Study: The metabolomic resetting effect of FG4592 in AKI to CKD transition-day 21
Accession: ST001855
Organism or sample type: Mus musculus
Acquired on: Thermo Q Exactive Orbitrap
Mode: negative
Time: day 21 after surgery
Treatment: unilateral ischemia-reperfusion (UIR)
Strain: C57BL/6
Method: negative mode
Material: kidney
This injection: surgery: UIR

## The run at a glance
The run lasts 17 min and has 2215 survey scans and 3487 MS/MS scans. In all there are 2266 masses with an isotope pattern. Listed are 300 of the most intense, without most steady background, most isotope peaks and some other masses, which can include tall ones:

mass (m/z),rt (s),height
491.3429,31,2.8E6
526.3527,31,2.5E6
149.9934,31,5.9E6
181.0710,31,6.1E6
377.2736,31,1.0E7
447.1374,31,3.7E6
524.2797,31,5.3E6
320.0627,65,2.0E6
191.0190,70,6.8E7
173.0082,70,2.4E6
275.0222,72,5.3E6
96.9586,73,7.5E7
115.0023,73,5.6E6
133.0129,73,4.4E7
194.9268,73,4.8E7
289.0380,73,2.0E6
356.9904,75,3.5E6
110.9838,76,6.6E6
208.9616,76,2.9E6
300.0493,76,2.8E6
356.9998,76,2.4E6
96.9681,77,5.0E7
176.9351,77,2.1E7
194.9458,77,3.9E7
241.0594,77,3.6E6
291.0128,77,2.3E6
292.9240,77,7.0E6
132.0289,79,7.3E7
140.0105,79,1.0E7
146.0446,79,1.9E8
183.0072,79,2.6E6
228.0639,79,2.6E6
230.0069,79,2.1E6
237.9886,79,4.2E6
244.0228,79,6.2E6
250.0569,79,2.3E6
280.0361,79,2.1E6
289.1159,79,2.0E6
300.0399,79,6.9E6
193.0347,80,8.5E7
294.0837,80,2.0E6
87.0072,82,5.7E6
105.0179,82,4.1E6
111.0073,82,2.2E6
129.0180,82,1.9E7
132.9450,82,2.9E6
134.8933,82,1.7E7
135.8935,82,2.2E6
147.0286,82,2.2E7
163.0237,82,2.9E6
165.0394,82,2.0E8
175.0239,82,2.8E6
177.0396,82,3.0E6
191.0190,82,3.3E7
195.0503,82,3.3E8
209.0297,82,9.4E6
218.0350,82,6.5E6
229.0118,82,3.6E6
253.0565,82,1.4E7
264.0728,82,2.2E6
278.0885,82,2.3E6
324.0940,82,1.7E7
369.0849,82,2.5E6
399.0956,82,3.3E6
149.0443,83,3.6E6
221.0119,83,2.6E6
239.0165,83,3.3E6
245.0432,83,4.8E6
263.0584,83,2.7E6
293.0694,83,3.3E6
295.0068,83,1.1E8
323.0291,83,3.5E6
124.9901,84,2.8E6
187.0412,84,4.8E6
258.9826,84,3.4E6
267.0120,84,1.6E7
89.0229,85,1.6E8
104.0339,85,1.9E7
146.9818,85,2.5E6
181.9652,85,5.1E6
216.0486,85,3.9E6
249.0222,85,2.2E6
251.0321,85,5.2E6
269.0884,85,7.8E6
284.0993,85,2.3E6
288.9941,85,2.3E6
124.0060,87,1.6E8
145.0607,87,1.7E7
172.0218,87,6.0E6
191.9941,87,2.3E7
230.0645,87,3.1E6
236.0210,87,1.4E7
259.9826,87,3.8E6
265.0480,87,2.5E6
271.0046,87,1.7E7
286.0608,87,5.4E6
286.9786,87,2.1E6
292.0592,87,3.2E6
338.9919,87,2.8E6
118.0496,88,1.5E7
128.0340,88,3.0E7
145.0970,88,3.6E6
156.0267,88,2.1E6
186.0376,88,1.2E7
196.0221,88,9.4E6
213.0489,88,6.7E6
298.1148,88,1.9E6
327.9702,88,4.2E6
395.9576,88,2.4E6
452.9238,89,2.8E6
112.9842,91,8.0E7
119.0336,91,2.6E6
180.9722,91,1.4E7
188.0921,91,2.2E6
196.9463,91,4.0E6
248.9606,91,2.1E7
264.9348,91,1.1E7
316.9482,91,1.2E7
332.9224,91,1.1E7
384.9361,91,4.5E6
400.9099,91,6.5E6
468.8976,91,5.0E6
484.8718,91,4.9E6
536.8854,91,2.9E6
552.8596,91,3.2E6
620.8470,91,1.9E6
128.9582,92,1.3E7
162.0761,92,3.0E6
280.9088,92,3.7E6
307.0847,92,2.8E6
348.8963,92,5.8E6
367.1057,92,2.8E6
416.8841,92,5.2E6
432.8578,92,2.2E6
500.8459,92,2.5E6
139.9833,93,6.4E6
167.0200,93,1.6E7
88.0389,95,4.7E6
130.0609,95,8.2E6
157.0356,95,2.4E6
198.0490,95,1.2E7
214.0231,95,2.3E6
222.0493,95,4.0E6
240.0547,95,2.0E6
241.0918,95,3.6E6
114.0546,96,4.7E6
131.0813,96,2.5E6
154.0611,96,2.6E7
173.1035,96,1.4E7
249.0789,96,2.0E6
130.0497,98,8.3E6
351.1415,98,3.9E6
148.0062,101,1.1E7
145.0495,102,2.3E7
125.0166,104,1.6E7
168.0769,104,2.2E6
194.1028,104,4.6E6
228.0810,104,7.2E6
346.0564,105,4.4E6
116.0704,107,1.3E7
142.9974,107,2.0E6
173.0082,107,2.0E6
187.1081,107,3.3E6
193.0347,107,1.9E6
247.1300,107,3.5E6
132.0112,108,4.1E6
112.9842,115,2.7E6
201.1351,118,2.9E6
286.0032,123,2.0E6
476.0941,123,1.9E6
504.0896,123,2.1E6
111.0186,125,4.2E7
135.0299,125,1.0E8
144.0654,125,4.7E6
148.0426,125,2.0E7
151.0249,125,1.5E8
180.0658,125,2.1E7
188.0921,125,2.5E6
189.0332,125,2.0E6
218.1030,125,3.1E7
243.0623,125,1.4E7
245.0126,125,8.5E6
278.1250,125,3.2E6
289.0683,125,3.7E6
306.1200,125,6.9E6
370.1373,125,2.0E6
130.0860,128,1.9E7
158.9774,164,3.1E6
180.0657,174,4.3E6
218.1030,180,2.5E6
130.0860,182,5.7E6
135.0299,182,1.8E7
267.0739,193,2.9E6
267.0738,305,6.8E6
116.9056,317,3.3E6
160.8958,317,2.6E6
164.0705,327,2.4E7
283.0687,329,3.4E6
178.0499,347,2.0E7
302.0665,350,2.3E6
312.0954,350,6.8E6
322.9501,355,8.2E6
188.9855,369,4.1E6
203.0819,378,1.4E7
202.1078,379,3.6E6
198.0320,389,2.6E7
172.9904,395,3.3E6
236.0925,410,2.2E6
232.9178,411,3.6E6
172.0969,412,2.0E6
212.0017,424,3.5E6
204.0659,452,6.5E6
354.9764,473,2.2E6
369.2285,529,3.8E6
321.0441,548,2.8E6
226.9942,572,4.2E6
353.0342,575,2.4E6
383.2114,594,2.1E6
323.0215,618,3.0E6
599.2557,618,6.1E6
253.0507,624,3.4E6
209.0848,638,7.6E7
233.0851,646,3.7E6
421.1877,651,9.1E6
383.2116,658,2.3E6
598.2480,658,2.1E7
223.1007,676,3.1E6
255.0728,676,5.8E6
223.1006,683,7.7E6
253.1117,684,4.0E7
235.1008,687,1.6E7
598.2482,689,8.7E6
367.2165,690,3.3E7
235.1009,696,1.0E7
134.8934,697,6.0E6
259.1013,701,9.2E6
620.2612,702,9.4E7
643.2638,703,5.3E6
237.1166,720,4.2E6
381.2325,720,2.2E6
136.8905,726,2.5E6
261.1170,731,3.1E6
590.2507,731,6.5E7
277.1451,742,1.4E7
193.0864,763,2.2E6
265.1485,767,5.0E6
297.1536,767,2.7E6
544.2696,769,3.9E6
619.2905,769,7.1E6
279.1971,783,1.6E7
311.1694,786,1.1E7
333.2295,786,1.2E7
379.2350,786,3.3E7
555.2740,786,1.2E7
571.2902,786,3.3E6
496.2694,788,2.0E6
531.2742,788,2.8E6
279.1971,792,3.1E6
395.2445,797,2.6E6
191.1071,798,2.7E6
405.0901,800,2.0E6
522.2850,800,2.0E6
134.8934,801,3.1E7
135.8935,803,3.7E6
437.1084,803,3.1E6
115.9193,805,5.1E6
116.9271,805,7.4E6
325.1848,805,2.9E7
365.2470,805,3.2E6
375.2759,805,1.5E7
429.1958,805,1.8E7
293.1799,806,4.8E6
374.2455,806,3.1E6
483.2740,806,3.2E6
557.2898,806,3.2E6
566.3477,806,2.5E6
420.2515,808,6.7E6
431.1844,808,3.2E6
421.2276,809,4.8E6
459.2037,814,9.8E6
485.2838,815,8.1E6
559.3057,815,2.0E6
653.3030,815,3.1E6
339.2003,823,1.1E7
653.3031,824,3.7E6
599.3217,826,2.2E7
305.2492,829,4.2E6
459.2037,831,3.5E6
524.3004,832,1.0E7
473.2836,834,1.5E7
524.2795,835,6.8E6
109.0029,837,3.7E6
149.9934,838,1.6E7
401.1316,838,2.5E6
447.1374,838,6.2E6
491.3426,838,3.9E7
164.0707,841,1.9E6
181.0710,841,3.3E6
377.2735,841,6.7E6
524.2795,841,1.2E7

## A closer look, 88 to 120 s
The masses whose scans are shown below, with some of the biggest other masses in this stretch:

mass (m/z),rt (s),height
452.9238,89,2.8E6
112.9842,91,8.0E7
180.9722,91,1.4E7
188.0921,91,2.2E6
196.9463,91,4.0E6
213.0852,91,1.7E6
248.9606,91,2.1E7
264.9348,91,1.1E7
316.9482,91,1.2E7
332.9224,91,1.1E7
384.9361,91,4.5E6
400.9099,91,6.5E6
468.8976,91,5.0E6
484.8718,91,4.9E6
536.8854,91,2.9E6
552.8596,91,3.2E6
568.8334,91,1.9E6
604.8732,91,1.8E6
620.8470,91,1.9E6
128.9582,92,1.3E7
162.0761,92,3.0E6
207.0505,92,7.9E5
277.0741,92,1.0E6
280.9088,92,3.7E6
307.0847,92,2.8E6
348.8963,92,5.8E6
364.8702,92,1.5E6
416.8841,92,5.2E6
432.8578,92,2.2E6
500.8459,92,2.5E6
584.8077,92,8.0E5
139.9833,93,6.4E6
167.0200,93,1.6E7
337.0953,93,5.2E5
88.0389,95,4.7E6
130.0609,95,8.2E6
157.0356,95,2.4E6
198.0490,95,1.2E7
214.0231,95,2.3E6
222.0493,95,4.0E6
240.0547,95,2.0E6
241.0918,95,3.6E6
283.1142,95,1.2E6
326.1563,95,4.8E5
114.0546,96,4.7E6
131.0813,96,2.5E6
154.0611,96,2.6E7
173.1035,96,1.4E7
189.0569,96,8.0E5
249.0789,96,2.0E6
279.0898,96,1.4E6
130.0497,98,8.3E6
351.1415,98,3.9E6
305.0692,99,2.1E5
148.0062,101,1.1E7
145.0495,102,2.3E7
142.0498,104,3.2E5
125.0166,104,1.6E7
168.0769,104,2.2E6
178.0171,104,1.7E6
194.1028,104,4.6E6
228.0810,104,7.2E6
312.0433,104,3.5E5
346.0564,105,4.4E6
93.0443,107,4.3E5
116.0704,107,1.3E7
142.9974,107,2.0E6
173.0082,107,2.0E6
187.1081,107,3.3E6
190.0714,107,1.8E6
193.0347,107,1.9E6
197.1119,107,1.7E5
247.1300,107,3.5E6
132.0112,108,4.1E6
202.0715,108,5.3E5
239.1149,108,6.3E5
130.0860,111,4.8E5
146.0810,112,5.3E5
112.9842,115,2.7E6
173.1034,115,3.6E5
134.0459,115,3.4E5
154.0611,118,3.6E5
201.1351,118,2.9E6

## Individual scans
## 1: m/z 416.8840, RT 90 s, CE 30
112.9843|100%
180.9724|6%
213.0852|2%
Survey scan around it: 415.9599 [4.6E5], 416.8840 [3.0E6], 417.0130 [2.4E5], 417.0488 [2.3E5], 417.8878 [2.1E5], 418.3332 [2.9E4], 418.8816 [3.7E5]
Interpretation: Reads as inorganic or metal-containing ion. Estimated probability 0.80.

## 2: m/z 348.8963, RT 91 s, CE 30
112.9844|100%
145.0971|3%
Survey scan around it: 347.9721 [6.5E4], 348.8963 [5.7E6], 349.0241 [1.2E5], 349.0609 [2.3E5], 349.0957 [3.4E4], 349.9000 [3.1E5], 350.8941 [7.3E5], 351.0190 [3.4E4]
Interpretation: Reads as salt cluster ion (C5H3O8F3NaK2-). Estimated probability 0.91.

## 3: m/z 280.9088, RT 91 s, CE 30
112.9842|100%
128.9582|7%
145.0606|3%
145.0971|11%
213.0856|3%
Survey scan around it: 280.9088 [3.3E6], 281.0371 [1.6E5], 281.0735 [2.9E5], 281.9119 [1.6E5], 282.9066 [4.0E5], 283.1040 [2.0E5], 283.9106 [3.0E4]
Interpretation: Reads as salt cluster ion (C4H4O8NaK2-). Estimated probability 0.94.

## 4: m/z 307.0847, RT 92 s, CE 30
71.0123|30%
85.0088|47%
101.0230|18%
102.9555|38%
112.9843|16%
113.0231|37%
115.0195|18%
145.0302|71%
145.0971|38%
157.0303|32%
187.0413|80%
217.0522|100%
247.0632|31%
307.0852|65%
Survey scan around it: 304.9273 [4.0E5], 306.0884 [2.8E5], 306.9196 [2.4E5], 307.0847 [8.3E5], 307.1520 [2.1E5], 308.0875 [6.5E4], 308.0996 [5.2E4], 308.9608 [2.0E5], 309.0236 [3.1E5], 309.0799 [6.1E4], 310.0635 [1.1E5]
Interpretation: Best ion formula, uncertain: C12H19O7S-. This spectrum alone may not be enough to confirm it. Estimated probability 0.62.
Peaks:
  307.0852: C12H19O7S- (precursor)
  247.0632: C10H15O5S- (loss of C2H4O2)
  217.0522: C9H13O4S- (loss of C3H6O3)
  187.0413: C8H11O3S- (loss of C4H8O4)
  157.0303: C7H9O2S- (loss of C5H10O5)
  145.0302: C6H9O2S- (loss of C6H10O5)
  113.0231: C5H5O3- (loss of C7H14O4S)
  101.0230: C4H5O3-
  71.0123: C3H3O2-

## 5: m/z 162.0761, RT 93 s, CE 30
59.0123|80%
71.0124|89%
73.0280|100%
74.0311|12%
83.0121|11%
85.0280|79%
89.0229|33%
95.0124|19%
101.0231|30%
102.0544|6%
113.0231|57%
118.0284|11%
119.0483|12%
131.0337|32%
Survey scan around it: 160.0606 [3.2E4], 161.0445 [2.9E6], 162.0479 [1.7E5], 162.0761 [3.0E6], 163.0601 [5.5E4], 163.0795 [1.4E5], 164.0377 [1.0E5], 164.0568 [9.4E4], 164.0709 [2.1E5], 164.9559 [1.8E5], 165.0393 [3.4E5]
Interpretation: Likely formula C6H13NO4 ([M-H]-, ion C6H12NO4-). Estimated probability 0.83.
Peaks:
  131.0337: C5H7O4- (loss of CH5N)
  113.0231: C5H5O3-
  102.0544: C4H8NO2- (loss of C2H4O2)
  101.0231: C4H5O3- (loss of C2H7NO)
  95.0124: C5H3O2-
  89.0229: C3H5O3- (loss of C3H7NO)
  85.0280: C4H5O2- (loss of C2H7NO2)
  83.0121: C4H3O2-
  73.0280: C3H5O2- (loss of C3H7NO2)
  71.0124: C3H3O2- (loss of C3H9NO2)
  59.0123: C2H3O2- (loss of C4H9NO2)

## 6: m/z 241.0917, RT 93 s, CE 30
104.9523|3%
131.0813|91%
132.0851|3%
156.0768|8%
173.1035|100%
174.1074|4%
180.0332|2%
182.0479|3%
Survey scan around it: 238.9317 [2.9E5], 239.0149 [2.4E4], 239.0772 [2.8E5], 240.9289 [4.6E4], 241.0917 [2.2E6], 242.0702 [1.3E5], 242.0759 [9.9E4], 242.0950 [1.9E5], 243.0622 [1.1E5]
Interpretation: [M-H+HCOONa]- of C6H14N4O2, probably Arginine, NC(N)=NCCCC(N)C(=O)O. This ion alone may not settle the call. Estimated probability 0.80.
Peaks:
  173.1035: C6H13N4O2- (loss of CHNaO2)
  156.0768: C6H10N3O2- (loss of CH4NNaO2)
  131.0813: C5H11N2O2- (loss of C2H3N2NaO2)

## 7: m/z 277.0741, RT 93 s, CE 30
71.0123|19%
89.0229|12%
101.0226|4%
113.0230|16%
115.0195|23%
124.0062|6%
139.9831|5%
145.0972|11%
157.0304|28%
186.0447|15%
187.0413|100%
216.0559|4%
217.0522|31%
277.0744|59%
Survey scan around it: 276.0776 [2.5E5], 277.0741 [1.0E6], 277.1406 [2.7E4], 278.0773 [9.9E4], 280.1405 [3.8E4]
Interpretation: Mass differences fit C2H4O2 to 217.0522, C6H10O5 to 115.0195. Fragments with one fitting formula: 89.0229 C3H5O3-, 71.0123 C3H3O2-.

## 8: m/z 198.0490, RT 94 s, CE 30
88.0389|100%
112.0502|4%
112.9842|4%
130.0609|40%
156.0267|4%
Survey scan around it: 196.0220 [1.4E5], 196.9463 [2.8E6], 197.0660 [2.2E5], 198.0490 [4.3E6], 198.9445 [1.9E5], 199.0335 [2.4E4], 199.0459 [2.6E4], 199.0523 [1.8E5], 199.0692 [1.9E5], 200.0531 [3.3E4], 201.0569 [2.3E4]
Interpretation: Likely formula C4H9N3O2 ([M-H+HCOONa]-, ion C5H9N3NaO4-). Estimated probability 0.82. Class: Carboxylic acids and derivatives. This ion alone may not settle the call.
Peaks:
  156.0267: C4H7NNaO4- (loss of CH2N2)
  130.0609: C4H8N3O2- (loss of CHNaO2)
  112.9842: C2H2NaO4- (loss of C3H7N3)
  88.0389: C3H6NO2- (loss of C2H3N2NaO2)

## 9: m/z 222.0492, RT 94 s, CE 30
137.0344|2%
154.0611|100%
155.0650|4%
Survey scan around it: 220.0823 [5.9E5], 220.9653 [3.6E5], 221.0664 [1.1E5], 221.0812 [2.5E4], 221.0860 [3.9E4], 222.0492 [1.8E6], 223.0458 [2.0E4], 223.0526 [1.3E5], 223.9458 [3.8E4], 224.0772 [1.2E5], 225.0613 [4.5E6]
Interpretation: [M-H+HCOONa]- of C6H9N3O2, probably histidine, NC(Cc1c[nH]cn1)C(=O)O. Estimated probability 0.82. Class: Carboxylic acids and derivatives. This ion alone may not settle the call.
Peaks:
  154.0611: C6H8N3O2- (loss of CHNaO2)

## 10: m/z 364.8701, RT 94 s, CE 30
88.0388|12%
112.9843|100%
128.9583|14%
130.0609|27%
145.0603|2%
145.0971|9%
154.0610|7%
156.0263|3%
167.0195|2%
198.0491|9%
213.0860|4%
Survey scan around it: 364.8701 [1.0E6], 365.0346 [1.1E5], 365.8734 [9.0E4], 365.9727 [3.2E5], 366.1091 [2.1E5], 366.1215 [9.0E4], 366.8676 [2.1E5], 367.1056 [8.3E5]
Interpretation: Reads as inorganic or metal-containing ion. Estimated probability 0.80.

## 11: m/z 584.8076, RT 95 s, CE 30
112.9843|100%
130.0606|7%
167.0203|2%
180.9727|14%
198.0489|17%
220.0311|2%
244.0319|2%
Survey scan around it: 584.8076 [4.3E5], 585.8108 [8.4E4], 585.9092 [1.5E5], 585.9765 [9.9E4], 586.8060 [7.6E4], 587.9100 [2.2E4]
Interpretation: Reads as inorganic or metal-containing ion. Estimated probability 0.80.

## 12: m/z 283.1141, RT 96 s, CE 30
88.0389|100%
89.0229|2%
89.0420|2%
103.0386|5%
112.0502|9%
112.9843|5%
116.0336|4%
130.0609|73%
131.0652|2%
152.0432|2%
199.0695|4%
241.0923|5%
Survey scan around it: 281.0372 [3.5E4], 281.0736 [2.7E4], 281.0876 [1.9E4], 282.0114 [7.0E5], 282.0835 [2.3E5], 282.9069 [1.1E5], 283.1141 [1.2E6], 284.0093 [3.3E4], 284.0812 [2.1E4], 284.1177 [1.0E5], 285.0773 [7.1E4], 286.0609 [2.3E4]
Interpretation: Fragments with one fitting formula: 88.0389 C3H6NO2-. Formula candidates: C9H19N2O8-, score 0.40.

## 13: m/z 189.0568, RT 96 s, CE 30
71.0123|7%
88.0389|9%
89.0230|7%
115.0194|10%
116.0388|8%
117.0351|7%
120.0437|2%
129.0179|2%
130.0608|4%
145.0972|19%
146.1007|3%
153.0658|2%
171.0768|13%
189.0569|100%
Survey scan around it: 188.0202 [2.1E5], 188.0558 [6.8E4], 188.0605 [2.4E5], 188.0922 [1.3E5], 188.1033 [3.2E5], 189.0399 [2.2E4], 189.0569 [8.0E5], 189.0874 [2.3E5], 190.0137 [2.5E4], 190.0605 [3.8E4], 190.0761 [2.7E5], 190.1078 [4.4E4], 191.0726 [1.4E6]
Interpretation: Fragments with one fitting formula: 89.0230 C3H5O3-, 71.0123 C3H3O2-. Commonly read as 89.0230 (lactate), though other structures fit.

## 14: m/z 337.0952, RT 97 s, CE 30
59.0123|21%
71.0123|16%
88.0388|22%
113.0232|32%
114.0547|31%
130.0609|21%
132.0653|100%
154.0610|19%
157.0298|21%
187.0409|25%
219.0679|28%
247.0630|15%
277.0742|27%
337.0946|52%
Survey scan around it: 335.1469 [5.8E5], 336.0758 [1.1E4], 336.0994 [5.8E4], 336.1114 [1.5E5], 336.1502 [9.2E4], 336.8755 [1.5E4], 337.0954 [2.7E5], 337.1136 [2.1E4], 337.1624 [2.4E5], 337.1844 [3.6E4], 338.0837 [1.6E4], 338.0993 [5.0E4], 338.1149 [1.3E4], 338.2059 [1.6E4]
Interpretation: Fragments with one fitting formula: 88.0388 C3H6NO2-, 71.0123 C3H3O2-, 59.0123 C2H3O2-. Formula candidates: C14H17N4O4S-, score 0.19. The spectrum may be mixed.

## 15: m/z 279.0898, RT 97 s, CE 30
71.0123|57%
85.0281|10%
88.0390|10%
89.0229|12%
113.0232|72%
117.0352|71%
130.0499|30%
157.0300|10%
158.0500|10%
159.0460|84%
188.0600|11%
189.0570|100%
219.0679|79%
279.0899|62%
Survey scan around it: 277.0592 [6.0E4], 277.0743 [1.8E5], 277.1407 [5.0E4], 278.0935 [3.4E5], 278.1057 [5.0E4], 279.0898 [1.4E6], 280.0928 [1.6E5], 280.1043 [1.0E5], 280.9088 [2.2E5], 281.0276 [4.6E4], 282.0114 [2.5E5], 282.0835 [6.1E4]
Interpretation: Mass differences fit C2H4O2 to 219.0679, C6H10O5 to 117.0352. Fragments with one fitting formula: 89.0229 C3H5O3-, 88.0390 C3H6NO2-, 71.0123 C3H3O2-. Formula candidates: C12H12FN4O3-, score 0.14.

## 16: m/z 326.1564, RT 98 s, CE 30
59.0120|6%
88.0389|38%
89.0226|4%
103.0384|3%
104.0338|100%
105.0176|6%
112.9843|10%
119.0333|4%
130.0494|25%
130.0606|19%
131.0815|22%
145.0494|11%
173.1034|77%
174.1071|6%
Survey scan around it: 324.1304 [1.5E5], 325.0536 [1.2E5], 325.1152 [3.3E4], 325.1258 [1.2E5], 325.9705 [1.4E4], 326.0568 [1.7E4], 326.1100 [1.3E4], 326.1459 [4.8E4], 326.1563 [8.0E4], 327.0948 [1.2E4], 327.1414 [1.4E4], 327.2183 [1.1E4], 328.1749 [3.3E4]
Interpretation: Fragments with one fitting formula: 105.0176 C3H5O4-, 104.0338 C3H6NO3-, 88.0389 C3H6NO2-, 59.0120 C2H3O2-. Formula candidates: C11H24N3O8-, score 0.09. The spectrum may be mixed.

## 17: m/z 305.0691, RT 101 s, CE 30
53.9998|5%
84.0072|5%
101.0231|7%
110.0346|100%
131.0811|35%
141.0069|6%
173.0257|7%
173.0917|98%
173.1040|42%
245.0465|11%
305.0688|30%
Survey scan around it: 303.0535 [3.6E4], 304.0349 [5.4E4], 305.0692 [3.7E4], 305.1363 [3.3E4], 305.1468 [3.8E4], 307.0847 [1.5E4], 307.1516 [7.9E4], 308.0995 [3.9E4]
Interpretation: Fragments with one fitting formula: 84.0072 C3H2NO2-. The spectrum may be mixed.

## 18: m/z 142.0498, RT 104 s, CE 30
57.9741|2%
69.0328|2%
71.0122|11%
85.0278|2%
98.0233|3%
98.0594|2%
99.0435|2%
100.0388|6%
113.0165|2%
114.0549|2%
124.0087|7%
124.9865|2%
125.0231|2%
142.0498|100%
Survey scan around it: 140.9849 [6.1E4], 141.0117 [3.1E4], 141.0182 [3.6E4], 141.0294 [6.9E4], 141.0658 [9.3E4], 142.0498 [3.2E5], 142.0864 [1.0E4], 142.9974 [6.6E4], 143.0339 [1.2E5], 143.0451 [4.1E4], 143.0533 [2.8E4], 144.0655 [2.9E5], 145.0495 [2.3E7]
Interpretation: Ion formula C6H8NO3-; adduct and structure open. Estimated probability 0.91.
Peaks:
  142.0498: C6H8NO3- (precursor)
  125.0231: C6H5O3- (loss of NH3)
  114.0549: C5H8NO2- (loss of CO)
  100.0388: C4H6NO2- (loss of C2H2O)
  99.0435: C5H7O2- (loss of HNCO)
  98.0594: C5H8NO- (loss of CO2)
  98.0233: C4H4NO2- (loss of C2H4O)
  85.0278: C4H5O2- (loss of C2H3NO)
  71.0122: C3H3O2- (loss of C3H5NO)
  69.0328: C4H5O- (loss of C2H3NO2)

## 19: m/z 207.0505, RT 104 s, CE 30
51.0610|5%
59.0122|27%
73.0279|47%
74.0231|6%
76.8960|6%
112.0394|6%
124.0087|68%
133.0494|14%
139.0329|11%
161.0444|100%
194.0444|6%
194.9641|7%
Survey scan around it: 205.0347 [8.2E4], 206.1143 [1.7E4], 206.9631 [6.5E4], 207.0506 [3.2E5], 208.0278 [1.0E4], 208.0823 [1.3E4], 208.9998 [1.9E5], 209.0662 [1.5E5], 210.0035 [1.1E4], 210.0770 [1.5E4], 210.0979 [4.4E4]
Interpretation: Ion formula C7H11O7-; adduct and structure open. Estimated probability 0.99.
Peaks:
  161.0444: C6H9O5- (loss of CH2O2)
  133.0494: C5H9O4- (loss of C2H2O3)
  73.0279: C3H5O2- (loss of C4H6O5)
  59.0122: C2H3O2- (loss of C5H8O5)

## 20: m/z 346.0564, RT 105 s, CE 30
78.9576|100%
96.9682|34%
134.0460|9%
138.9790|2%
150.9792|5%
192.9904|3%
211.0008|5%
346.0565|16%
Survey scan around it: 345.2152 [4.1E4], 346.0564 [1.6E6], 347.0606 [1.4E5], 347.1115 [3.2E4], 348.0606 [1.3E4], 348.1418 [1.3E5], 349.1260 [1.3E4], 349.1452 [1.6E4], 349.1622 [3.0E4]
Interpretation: [M-H]- of adenosine 5'-monophosphate (C10H14N5O7P); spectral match. Nc1ncnc2c1ncn2C1OC(COP(=O)(O)O)C(O)C1O The isomer 3'-AMP (Nc1ncnc2c1ncn2C1OC(CO)C(OP(=O)(O)O)C1O) fits about as well.
Peaks:
  346.0565: C10H13N5O7P- (precursor)
  96.9682: H2O4P-
  78.9576: O3P-

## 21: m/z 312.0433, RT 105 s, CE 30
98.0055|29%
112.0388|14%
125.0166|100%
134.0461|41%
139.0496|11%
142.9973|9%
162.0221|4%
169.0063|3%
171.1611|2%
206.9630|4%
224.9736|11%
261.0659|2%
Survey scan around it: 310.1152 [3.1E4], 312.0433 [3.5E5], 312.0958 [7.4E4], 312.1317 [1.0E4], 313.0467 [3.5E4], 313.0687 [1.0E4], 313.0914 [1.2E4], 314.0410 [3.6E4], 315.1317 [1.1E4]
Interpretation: Fragments with one fitting formula: 142.9973 C5H3O5-.

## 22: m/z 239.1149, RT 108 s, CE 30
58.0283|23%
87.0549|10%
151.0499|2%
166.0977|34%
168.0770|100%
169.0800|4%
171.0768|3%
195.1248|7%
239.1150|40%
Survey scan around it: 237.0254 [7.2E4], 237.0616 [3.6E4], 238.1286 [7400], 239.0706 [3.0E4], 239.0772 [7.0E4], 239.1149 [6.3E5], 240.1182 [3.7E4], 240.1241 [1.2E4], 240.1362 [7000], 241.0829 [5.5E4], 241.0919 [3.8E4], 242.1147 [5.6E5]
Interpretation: Neutral formula C10H16N4O3 ([M-H]-); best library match Anserine, SMILES Cn1cncc1CC(NC(=O)CCN)C(=O)O. Regioisomers cannot be ruled out by MS2.
Peaks:
  239.1150: C10H15N4O3- (precursor)
  195.1248: C9H15N4O- (loss of CO2)
  168.0770: C7H10N3O2- (piece *NC(Cc1cncn1C)C(=O)O)
  166.0977: C8H12N3O- (loss of C2H3NO2)
  151.0499: C7H7N2O2- (piece *C(Cc1cncn1C)C(=O)O)
  87.0549: C3H7N2O- (loss of C7H8N2O2)
  58.0283: C2H4NO- (loss of C8H11N3O2)

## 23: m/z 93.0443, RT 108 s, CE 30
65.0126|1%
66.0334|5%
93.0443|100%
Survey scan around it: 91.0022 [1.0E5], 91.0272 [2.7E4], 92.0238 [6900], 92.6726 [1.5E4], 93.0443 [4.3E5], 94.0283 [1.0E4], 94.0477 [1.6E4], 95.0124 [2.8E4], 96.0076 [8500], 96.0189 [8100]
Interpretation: Best ion formula, uncertain: C5H5N2-. May be an in-source fragment. Estimated probability 0.70.
Peaks:
  93.0443: C5H5N2- (precursor)
  66.0334: C4H4N- (loss of HCN)
  65.0126: C3HN2- (loss of C2H4)

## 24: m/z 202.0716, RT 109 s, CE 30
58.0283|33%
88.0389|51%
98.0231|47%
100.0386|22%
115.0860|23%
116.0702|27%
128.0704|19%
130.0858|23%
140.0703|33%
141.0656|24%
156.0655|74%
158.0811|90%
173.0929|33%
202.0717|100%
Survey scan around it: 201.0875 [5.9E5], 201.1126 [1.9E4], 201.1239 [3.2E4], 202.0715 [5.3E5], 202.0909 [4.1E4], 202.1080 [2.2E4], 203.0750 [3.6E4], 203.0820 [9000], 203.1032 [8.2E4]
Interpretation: Ion formula C8H12NO5-; adduct and structure open. Estimated probability 1.00.
Peaks:
  202.0717: C8H12NO5- (precursor)
  158.0811: C7H12NO3- (loss of CO2)
  156.0655: C7H10NO3- (loss of CH2O2)
  140.0703: C7H10NO2- (loss of CH2O3)
  130.0858: C6H12NO2- (loss of C2O3)
  128.0704: C6H10NO2- (loss of C2H2O3)
  116.0702: C5H10NO2- (loss of C3H2O3)
  100.0386: C4H6NO2- (loss of C4H6O3)
  98.0231: C4H4NO2- (loss of C4H8O3)
  88.0389: C3H6NO2- (loss of C5H6O3)
  58.0283: C2H4NO- (loss of C6H8O4)

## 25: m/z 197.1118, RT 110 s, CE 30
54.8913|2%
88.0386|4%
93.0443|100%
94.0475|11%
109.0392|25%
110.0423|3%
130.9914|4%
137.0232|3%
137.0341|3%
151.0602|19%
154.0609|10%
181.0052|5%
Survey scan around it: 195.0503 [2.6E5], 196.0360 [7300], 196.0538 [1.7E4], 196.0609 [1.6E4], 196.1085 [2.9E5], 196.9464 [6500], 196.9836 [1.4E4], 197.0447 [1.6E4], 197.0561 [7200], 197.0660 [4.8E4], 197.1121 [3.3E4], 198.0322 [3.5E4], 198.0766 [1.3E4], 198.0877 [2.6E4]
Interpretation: Likely formula C9H15N3O2 ([M-H]-, ion C9H14N3O2-). Estimated probability 0.87. Class: Carboxylic acids and derivatives. The selected precursor is its M+1 isotope peak. The spectrum may be mixed.

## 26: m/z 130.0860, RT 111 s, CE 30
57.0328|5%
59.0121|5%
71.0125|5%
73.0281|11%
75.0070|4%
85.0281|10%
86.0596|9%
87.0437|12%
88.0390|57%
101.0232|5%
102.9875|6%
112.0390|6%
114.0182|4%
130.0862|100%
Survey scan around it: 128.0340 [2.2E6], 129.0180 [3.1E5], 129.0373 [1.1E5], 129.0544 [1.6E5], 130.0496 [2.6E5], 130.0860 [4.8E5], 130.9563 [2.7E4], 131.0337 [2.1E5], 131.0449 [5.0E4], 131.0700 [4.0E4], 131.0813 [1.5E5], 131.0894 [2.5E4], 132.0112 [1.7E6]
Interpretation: Likely formula C6H13NO2 ([M-H]-, ion C6H12NO2-). Estimated probability 0.96. Class: Carboxylic acids and derivatives.
Structure candidates for C6H13NO2 [M-H]-, most likely first:
  0.23 Leucine, CC(C)CC(N)C(=O)O
  0.06 2-(propan-2-ylamino)propanoic acid, CC(C)NC(C)C(=O)O
  0.04 Isoleucine, CCC(C)C(N)C(=O)O
  0.67 something else
Peaks:
  130.0862: C6H12NO2- (precursor)
  88.0390: C3H6NO2- (loss of C3H6)
  87.0437: C4H7O2- (loss of C2H5N)
  86.0596: C4H8NO- (loss of C2H4O)
  85.0281: C4H5O2- (loss of C2H7N)
  73.0281: C3H5O2- (loss of C3H7N)
  71.0125: C3H3O2- (loss of C3H9N)
  59.0121: C2H3O2- (loss of C4H9N)
  57.0328: C3H5O- (loss of C3H7NO)

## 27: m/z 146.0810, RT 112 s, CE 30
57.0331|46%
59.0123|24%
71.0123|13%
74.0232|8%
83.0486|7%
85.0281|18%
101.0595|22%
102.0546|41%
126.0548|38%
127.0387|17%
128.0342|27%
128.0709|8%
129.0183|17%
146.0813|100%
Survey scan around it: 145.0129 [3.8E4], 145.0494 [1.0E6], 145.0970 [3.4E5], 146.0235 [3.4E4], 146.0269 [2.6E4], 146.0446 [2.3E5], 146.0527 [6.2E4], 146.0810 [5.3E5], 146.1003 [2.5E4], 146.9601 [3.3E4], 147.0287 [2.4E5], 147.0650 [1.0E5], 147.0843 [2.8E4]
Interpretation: Ion formula C6H12NO3-; adduct and structure open. Estimated probability 0.92.
Peaks:
  146.0813: C6H12NO3- (precursor)
  128.0709: C6H10NO2- (loss of H2O)
  102.0546: C4H8NO2- (loss of C2H4O)
  101.0595: C5H9O2- (loss of CH3NO)
  85.0281: C4H5O2- (loss of C2H7NO)
  83.0486: C5H7O- (loss of CH5NO2)
  74.0232: C2H4NO2- (loss of C4H8O)
  71.0123: C3H3O2- (loss of C3H9NO)
  59.0123: C2H3O2- (loss of C4H9NO)
  57.0331: C3H5O- (loss of C3H7NO2)

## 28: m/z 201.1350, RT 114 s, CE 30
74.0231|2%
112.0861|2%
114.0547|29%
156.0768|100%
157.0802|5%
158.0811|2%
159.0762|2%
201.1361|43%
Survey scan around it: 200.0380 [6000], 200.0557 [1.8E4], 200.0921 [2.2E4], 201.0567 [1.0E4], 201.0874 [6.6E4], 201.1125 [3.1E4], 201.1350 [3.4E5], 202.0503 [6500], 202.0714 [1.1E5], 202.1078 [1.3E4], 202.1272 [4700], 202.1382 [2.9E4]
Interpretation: Likely formula C8H18N4O2 ([M-H]-, ion C8H17N4O2-). Estimated probability 0.97.
Structure candidates for C8H18N4O2 [M-H]-, most likely first:
  0.14 N,N-dimethylarginine, [H]N=C(NCCCC(N)C(=O)O)N(C)C
  0.86 something else
Peaks:
  201.1361: C8H17N4O2- (precursor)
  156.0768: C6H10N3O2- (loss of C2H7N)
  114.0547: C5H8NO2- (loss of C3H9N3)

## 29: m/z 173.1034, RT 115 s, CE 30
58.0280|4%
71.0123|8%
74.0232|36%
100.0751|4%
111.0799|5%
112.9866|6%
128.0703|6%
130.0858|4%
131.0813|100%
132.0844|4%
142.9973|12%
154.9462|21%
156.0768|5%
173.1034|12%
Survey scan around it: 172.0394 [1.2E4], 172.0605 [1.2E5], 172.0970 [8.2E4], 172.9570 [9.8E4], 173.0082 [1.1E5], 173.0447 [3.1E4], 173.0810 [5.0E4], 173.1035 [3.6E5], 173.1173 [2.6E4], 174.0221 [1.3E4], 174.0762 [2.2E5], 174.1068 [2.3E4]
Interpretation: Likely formula C6H14N4O2 ([M-H]-, ion C6H13N4O2-). Estimated probability 0.99.
Structure candidates for C6H14N4O2 [M-H]-, most likely first:
  0.38 Arginine, NC(N)=NCCCC(N)C(=O)O
  0.18 2-[3-(diaminomethylideneamino)propylamino]acetic acid, NC(N)=NCCCNCC(=O)O
  0.05 2-amino-4-[carbamimidoyl(methyl)amino]butanoic acid, CN(CCC(N)C(=O)O)C(=N)N
  0.03 2-[1-(diaminomethylideneamino)propylamino]acetic acid, CCC(N=C(N)N)NCC(=O)O
  0.36 something else
Peaks:
  173.1034: C6H13N4O2- (precursor)
  156.0768: C6H10N3O2- (loss of NH3)
  131.0813: C5H11N2O2- (loss of CH2N2)
  100.0751: C5H10NO- (loss of CH3N3O)
  74.0232: C2H4NO2- (loss of C4H9N3)
  71.0123: C3H3O2- (loss of C3H10N4)

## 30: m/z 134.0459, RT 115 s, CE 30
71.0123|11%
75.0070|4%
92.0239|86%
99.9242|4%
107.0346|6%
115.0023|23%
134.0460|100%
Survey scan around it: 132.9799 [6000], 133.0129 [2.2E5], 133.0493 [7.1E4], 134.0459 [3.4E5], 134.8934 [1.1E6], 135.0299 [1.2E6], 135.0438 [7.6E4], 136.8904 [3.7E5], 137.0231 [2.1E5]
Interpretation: Ion formula C5H4N5-; adduct and structure open. Estimated probability 1.00.
Peaks:
  134.0460: C5H4N5- (precursor)
  107.0346: C4H3N4- (loss of HCN)
  92.0239: C4H2N3- (loss of CH2N2)

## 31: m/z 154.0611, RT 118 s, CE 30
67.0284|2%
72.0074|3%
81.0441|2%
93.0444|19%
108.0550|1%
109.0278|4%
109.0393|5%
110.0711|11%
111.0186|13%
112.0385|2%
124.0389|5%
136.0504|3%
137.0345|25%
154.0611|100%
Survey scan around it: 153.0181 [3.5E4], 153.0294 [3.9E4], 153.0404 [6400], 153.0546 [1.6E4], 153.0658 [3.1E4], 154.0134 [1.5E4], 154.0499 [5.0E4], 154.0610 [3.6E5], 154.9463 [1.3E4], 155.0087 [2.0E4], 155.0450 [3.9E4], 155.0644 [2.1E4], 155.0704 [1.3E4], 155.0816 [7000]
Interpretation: Tentative: histidine (C6H9N3O2, [M-H]-), NC(Cc1c[nH]cn1)C(=O)O, or a close isomer.
Peaks:
  154.0611: C6H8N3O2- (precursor)
  137.0345: C6H5N2O2- (loss of NH3)
  136.0504: C6H6N3O- (loss of H2O)
  110.0711: C5H8N3- (loss of CO2)
  109.0393: C5H5N2O- (loss of CH3NO)
  108.0550: C5H6N3- (loss of CH2O2)
  93.0444: C5H5N2- (loss of CH3NO2)
  81.0441: C4H5N2- (loss of C2H3NO2)
  72.0074: C2H2NO2- (loss of C4H6N2)

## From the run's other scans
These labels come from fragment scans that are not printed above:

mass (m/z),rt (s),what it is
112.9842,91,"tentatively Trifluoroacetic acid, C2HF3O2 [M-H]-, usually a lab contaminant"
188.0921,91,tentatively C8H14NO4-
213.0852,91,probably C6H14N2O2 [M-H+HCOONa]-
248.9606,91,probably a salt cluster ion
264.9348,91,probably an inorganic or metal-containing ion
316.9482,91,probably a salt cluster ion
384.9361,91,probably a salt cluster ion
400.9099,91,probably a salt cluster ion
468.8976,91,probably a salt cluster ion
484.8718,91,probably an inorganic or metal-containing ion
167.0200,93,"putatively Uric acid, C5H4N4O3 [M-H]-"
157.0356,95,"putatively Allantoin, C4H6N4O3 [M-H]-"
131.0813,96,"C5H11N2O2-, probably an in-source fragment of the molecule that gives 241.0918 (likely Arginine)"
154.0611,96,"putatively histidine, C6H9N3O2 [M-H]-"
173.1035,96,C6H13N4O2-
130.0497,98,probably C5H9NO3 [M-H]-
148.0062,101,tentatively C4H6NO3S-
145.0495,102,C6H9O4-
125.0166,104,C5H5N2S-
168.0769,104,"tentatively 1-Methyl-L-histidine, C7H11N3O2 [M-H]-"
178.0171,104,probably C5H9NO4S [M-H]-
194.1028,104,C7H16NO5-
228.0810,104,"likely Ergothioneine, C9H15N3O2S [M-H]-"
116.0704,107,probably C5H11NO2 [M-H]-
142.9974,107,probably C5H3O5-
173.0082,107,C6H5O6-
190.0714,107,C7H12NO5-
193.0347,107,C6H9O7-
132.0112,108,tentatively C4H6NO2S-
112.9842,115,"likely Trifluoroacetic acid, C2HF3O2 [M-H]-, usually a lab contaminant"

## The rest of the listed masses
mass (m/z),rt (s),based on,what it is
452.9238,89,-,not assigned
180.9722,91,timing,"probably [M-H+HCOONa]- of the molecule that gives 112.9842 (tentatively Trifluoroacetic acid), usually a lab contaminant"
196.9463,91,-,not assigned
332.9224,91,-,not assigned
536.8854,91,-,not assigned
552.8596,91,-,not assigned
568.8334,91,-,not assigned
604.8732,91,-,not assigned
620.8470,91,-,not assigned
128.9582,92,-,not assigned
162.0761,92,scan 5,probably C6H13NO4 [M-H]-
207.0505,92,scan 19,C7H11O7-
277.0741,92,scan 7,not assigned
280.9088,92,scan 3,probably a salt cluster ion
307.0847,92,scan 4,tentatively C12H19O7S-
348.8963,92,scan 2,probably a salt cluster ion
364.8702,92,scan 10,probably an inorganic or metal-containing ion
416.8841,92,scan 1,probably an inorganic or metal-containing ion
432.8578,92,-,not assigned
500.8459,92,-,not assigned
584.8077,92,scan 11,probably an inorganic or metal-containing ion
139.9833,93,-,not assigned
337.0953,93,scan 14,not assigned
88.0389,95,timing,probably an in-source fragment of the molecule that gives 198.0490 (C4H9N3O2)
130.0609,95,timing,probably [M-H]- of the molecule that gives 198.0490 (C4H9N3O2)
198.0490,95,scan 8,probably C4H9N3O2 [M-H+HCOONa]-
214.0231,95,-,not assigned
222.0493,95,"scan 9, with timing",probably [M-H+HCOONa]- of the molecule that gives 154.0611 (putatively histidine)
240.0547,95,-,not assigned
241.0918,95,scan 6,"likely Arginine, C6H14N4O2 [M-H+HCOONa]-"
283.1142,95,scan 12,not assigned
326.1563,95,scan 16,not assigned
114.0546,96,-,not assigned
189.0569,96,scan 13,not assigned
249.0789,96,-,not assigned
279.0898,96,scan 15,not assigned
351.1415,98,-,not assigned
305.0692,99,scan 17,not assigned
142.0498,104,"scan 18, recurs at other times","C6H8NO3- (perhaps background, or a peak's tail)"
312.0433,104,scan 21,not assigned
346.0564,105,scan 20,"putatively adenosine 5'-monophosphate or an isomer, C10H14N5O7P [M-H]-"
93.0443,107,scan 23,tentatively C5H5N2-
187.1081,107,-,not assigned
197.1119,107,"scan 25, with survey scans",probably an isotope peak of 196.1085
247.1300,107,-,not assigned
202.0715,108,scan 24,C8H12NO5-
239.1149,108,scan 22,"putatively Anserine, C10H16N4O3 [M-H]-"
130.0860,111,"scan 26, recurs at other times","probably C6H13NO2 [M-H]- (perhaps background, or a peak's tail)"
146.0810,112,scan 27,C6H12NO3-
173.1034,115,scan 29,probably C6H14N4O2 [M-H]-
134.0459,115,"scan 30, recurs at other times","C5H4N5- (perhaps background, or a peak's tail)"
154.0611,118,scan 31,"tentatively histidine or an isomer, C6H9N3O2 [M-H]-"
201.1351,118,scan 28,probably C8H18N4O2 [M-H]-

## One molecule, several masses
- At 91 s, 2 masses probably come from one molecule, tentatively Trifluoroacetic acid (C2HF3O2), usually a lab contaminant: 112.9842 [M-H]- and 180.9722 [M-H+HCOONa]-.
- At 95 s, 2 masses probably come from one molecule, likely Arginine (C6H14N4O2): 241.0918 [M-H+HCOONa]- and 131.0813 fragment.
- At 95 s, 3 masses probably come from one molecule, C4H9N3O2: 198.0490 [M-H+HCOONa]-, 130.0609 [M-H]- and 88.0389 fragment.
- At 96 s, 2 masses probably come from one molecule, putatively histidine (C6H9N3O2): 154.0611 [M-H]- and 222.0493 [M-H+HCOONa]-.